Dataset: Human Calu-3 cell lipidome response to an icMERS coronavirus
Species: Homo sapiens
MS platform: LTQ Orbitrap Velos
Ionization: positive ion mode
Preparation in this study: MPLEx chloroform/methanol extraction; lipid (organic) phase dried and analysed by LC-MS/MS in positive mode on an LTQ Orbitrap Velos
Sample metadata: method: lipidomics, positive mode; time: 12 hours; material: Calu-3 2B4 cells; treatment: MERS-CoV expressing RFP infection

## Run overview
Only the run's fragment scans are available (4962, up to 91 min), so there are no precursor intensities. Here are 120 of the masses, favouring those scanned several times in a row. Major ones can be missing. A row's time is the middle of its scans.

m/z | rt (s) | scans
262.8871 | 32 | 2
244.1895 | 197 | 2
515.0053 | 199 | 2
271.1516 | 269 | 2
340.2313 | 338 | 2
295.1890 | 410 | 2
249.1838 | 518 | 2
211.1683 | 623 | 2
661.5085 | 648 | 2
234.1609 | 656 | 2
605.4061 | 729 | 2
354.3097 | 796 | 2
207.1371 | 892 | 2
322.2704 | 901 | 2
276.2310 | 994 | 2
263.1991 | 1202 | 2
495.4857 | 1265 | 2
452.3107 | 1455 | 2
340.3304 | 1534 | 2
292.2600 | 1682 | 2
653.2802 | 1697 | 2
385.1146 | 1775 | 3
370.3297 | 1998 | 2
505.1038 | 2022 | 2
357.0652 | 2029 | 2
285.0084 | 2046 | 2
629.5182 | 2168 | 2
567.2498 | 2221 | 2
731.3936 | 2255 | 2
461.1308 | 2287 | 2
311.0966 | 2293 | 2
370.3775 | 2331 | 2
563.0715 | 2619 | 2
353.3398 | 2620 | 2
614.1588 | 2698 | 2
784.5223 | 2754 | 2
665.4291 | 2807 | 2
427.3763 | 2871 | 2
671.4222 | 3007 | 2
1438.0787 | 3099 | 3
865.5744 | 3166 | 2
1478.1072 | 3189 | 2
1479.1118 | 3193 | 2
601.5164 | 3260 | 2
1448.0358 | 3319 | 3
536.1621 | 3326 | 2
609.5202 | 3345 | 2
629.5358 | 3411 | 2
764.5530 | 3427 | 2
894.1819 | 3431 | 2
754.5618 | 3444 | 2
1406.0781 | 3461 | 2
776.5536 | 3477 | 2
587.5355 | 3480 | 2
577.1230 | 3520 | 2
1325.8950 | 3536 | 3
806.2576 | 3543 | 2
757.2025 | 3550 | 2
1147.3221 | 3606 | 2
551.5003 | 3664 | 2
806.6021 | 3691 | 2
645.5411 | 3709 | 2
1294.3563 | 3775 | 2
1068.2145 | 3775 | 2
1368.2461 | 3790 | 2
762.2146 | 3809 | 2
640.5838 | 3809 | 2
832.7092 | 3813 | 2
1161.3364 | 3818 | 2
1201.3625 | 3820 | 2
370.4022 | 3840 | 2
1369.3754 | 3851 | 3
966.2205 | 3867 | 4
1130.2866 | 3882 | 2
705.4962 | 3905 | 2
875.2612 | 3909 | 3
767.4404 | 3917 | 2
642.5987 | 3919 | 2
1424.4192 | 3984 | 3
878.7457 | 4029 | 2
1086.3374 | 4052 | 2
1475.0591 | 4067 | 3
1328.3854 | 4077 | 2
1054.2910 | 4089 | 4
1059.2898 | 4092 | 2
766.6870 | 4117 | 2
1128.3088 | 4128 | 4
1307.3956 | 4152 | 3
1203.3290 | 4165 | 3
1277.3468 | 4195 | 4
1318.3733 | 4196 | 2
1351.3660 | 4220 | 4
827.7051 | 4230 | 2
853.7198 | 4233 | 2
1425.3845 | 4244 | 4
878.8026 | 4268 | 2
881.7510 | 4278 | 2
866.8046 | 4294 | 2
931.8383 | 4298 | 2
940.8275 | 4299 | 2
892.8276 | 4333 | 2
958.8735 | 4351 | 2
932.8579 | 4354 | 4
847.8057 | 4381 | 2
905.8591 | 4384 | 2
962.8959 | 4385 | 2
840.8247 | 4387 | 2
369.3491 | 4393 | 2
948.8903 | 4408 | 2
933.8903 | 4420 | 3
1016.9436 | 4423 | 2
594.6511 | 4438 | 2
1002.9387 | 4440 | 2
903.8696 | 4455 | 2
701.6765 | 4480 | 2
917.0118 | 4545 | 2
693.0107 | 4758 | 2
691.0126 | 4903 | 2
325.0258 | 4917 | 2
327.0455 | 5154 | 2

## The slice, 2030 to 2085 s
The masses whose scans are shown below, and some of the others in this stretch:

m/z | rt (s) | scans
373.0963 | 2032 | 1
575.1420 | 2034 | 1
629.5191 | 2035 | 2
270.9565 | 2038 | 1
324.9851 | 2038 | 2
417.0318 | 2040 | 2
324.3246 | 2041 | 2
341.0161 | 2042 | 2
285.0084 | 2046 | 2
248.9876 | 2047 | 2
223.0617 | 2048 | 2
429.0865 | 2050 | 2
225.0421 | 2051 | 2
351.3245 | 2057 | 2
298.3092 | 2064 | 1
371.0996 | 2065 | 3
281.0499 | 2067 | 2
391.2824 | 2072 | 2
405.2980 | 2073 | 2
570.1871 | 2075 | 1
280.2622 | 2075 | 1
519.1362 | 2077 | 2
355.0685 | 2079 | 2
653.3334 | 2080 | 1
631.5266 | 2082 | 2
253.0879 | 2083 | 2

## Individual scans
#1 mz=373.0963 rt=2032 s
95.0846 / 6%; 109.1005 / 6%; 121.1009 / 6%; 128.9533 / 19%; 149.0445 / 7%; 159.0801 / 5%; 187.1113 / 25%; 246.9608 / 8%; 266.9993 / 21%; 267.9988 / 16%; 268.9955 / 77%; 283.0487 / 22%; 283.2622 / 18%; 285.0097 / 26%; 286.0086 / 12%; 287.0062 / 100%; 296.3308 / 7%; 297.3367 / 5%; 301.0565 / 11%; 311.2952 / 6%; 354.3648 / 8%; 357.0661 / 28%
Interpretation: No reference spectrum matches. No confident formula. Low-mass fragments fit 149.0445 C5H9O5+, 121.1009 C9H13+, 109.1005 C8H13+.

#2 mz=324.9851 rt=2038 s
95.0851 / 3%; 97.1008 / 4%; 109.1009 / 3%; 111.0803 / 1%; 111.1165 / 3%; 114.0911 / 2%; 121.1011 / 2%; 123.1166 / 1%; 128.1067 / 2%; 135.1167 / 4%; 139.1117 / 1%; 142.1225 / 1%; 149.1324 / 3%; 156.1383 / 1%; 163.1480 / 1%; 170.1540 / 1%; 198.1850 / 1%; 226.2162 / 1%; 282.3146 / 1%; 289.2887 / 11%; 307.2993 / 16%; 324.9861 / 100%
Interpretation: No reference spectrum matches. No confident formula. Low-mass fragments fit 123.1166 C9H15+, 121.1011 C9H13+, 114.0911 C6H12NO+, 111.1165 C8H15+, 111.0803 C7H11O+, 109.1009 C8H13+, 97.1008 C7H13+, 95.0851 C7H11+.

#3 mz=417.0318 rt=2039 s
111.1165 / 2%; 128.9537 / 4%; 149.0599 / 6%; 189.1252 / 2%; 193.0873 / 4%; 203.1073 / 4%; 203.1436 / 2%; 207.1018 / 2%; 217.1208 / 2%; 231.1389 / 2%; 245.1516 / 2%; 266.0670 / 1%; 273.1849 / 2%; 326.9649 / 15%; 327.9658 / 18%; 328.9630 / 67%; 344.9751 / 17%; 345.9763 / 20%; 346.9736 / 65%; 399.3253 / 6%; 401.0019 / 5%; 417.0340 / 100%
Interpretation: Reads as inorganic or metal-containing ion. (p = 0.80)

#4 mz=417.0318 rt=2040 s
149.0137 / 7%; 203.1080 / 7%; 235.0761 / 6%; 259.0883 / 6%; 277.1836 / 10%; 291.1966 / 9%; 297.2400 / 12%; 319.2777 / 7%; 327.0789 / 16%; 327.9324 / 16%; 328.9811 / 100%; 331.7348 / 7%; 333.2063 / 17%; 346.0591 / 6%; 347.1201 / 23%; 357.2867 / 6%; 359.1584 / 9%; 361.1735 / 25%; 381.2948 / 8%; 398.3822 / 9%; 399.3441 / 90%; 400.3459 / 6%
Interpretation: Reads as inorganic or metal-containing ion. A better scan would help confirm this. (p = 0.78)

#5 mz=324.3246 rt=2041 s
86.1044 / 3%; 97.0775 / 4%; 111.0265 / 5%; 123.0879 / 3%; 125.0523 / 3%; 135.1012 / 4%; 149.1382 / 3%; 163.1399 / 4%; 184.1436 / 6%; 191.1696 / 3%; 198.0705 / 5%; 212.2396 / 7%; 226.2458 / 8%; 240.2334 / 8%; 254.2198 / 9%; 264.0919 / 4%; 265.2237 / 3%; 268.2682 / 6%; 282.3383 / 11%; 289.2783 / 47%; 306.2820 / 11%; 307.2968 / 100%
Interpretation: Composition C21H42NO+; not identified further. A better scan would help confirm this.

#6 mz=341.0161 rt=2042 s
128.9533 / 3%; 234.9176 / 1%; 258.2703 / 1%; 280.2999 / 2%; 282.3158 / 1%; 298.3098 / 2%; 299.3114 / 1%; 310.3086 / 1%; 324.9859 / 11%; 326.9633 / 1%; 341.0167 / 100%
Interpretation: Reads as inorganic or metal-containing ion. A better scan would help confirm this. (p = 0.78)

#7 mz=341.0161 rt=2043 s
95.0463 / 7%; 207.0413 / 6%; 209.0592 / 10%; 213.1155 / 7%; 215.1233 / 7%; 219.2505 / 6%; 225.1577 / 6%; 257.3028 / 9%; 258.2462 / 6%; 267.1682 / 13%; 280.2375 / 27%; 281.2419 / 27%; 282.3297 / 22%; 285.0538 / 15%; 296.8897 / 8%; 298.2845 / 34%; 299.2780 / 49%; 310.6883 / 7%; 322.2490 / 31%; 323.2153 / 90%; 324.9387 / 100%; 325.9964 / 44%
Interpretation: Reads as inorganic or metal-containing ion. A better scan would help confirm this. (p = 0.78)

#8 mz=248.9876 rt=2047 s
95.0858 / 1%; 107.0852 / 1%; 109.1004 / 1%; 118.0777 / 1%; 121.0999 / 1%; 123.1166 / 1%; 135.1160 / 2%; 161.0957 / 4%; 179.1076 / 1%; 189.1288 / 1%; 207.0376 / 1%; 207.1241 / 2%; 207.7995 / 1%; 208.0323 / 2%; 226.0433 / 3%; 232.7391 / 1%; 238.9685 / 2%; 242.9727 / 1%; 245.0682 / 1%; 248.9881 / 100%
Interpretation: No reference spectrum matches. No confident formula.

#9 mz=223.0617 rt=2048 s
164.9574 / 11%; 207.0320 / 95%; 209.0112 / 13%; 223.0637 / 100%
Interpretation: Reads as siloxane background ion. (p = 0.95)

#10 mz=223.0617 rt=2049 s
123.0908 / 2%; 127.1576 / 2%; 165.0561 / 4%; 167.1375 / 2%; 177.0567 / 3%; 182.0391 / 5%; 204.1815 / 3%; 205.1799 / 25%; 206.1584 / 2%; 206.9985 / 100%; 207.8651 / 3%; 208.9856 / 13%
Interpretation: Reads as siloxane background ion. A better scan would help confirm this. (p = 0.93)

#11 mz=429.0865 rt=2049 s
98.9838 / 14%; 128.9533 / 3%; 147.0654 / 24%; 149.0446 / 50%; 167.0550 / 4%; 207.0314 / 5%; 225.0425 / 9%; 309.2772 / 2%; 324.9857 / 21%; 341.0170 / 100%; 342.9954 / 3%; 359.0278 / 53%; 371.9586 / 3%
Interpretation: Reads as siloxane background ion. (p = 0.95)

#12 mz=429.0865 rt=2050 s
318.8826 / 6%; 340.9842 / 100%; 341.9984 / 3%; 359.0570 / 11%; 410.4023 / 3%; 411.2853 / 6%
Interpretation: Reads as siloxane background ion. A better scan would help confirm this. (p = 0.93)

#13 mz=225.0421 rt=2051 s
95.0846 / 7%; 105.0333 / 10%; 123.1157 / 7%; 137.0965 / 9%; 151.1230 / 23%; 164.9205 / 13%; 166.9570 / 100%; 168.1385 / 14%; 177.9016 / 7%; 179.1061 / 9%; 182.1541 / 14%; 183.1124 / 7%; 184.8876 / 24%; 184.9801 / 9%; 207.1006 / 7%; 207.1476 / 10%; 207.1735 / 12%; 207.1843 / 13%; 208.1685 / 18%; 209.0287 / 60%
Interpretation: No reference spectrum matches. No confident formula.

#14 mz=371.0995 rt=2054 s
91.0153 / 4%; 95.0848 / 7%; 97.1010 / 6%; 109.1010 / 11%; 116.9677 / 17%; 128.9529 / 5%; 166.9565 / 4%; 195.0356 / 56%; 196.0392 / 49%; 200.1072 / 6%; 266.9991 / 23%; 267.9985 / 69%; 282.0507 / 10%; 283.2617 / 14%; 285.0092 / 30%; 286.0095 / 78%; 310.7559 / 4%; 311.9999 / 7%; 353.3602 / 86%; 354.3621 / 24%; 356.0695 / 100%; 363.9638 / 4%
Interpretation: Reads as siloxane background ion. A better scan would help confirm this. (p = 0.93)

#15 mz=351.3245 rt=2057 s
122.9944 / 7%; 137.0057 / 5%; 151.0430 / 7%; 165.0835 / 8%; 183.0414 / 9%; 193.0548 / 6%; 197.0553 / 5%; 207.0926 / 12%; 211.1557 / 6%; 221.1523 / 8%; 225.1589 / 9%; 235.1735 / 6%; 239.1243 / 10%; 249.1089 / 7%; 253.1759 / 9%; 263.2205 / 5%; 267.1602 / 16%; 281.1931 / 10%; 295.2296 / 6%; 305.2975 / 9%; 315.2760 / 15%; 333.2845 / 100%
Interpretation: Composition C23H43O2+; not identified further. A better scan would help confirm this. Some main peaks are unassigned, so the spectrum may be mixed.

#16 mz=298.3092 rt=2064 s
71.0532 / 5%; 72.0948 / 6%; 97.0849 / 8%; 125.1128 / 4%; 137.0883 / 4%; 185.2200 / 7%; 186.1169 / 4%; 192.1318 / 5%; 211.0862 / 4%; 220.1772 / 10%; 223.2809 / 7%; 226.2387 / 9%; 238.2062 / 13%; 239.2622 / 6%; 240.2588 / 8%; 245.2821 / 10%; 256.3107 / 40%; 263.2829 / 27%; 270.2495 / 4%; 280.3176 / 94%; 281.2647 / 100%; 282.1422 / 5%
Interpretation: Ion formula probably C19H40NO+.

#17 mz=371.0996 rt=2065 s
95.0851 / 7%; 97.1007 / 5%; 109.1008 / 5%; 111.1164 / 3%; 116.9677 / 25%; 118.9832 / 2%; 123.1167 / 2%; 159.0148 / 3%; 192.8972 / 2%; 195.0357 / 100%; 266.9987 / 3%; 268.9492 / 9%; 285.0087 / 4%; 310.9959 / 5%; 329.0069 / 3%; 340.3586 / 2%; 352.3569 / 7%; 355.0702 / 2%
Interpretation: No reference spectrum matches. No confident formula. Low-mass fragments fit 109.1008 C8H13+, 95.0851 C7H11+.

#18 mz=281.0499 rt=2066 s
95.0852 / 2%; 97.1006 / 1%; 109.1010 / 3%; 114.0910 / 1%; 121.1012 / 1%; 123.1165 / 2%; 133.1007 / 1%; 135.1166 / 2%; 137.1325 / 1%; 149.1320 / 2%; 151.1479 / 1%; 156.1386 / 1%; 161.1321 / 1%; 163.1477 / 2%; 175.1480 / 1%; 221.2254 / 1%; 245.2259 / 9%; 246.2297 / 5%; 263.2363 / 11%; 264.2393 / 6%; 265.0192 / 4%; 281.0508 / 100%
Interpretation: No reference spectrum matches. No confident formula.

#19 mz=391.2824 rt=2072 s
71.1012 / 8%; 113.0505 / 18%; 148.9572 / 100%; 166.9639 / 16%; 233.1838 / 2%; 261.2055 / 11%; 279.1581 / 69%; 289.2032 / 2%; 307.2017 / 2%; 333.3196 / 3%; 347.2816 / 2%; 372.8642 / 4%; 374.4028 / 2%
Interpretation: Ion C24H39O4+, likely [M+H]+ of C24H38O4; structure open. Some main peaks are unassigned, so the spectrum may be mixed.

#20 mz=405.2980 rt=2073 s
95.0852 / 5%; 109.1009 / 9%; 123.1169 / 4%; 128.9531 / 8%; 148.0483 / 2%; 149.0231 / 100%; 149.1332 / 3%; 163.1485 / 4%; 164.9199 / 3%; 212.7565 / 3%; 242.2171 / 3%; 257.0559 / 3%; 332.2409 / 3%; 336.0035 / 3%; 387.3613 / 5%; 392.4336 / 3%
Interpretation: Ion formula probably C25H41O4+. (p = 0.73). Likely class: Benzene and substituted derivatives. A better scan would help confirm this.
Peak formulas, by exact mass: m/z 163.1485 C12H19+; m/z 149.0231 C8H5O3+; m/z 123.1169 C9H15+; m/z 109.1009 C8H13+; m/z 95.0852 C7H11+

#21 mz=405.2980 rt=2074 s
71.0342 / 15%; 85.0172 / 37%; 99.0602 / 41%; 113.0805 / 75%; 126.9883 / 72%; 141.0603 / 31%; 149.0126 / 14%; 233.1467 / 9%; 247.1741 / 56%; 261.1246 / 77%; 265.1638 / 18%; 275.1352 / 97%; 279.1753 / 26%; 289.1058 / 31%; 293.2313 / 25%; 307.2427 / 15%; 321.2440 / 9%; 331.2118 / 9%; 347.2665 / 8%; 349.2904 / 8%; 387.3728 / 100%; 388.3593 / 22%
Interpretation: Ion formula probably C25H41O4+. A better scan would help confirm this. Some main peaks are unassigned, so the spectrum may be mixed.

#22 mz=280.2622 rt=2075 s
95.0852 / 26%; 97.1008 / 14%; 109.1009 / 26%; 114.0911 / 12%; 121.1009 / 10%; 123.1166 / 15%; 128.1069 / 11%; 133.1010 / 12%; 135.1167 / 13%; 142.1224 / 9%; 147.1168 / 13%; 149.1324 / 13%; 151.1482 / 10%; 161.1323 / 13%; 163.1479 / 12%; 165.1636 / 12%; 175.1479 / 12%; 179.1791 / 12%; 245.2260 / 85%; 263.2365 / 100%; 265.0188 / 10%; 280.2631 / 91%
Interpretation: Likely the lipid FA 18:2 amide (C18H33NO, [M+H]+). (p = 0.78).
Peak formulas, by exact mass: m/z 280.2631 C18H34NO+ precursor; m/z 263.2365 C18H31O+; m/z 245.2260 C18H29+; m/z 179.1791 C13H23+; m/z 165.1636 C12H21+; m/z 163.1479 C12H19+; m/z 151.1482 C11H19+; m/z 149.1324 C11H17+; m/z 147.1168 C11H15+; m/z 142.1224 C8H16NO+; m/z 135.1167 C10H15+; m/z 133.1010 C10H13+; m/z 128.1069 C7H14NO+; m/z 123.1166 C9H15+; m/z 121.1009 C9H13+; m/z 114.0911 C6H12NO+; m/z 109.1009 C8H13+; m/z 97.1008 C7H13+; m/z 95.0852 C7H11+

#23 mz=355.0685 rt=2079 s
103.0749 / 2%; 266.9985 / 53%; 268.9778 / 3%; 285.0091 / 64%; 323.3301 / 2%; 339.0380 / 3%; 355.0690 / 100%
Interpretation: Reads as siloxane background ion. (p = 0.95)

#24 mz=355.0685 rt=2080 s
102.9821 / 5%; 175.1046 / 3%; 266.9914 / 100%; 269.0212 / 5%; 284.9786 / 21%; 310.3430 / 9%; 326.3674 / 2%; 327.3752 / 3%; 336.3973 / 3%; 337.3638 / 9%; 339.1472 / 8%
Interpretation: Reads as siloxane background ion. A better scan would help confirm this. (p = 0.93)

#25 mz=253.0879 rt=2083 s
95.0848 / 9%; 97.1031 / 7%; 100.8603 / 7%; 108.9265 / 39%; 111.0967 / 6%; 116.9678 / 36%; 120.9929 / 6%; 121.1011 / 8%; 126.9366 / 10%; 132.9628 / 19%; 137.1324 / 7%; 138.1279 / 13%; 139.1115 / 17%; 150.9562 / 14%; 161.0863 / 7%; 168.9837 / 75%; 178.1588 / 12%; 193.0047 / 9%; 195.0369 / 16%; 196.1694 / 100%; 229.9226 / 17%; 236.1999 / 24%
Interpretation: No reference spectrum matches. No confident formula. Low-mass fragments fit 139.1115 C9H15O+, 121.1011 C9H13+, 95.0848 C7H11+.

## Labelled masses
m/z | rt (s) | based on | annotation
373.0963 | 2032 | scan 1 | not assigned
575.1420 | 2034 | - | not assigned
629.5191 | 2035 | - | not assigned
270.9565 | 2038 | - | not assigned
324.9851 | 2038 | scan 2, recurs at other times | not assigned (perhaps background, or a peak's tail)
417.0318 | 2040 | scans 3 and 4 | probably an inorganic or metal-containing ion
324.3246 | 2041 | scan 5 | probably C21H42NO+
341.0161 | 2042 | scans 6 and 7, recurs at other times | probably an inorganic or metal-containing ion (perhaps background, or a peak's tail)
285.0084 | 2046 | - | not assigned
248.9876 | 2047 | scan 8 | not assigned
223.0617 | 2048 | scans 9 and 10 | probably a siloxane background ion
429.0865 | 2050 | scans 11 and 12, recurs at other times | probably a siloxane background ion (perhaps background, or a peak's tail)
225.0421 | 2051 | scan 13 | not assigned
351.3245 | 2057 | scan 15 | probably C23H43O2+ (the spectrum may be mixed)
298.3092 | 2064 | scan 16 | tentatively C19H40NO+
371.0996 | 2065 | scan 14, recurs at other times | probably a siloxane background ion (perhaps background, or a peak's tail)
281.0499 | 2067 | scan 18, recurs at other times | not assigned (perhaps background, or a peak's tail)
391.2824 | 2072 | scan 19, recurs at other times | probably C24H38O4 [M+H]+ (the spectrum may be mixed) (perhaps background, or a peak's tail)
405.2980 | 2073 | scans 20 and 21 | tentatively C25H41O4+
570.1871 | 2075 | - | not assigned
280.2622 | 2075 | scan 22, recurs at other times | likely FA 18:2 amide, C18H33NO [M+H]+ (perhaps background, or a peak's tail)
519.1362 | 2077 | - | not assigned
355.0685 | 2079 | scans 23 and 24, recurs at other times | probably a siloxane background ion (perhaps background, or a peak's tail)
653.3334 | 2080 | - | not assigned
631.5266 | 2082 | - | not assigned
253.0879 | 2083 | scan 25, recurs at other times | not assigned (perhaps background, or a peak's tail)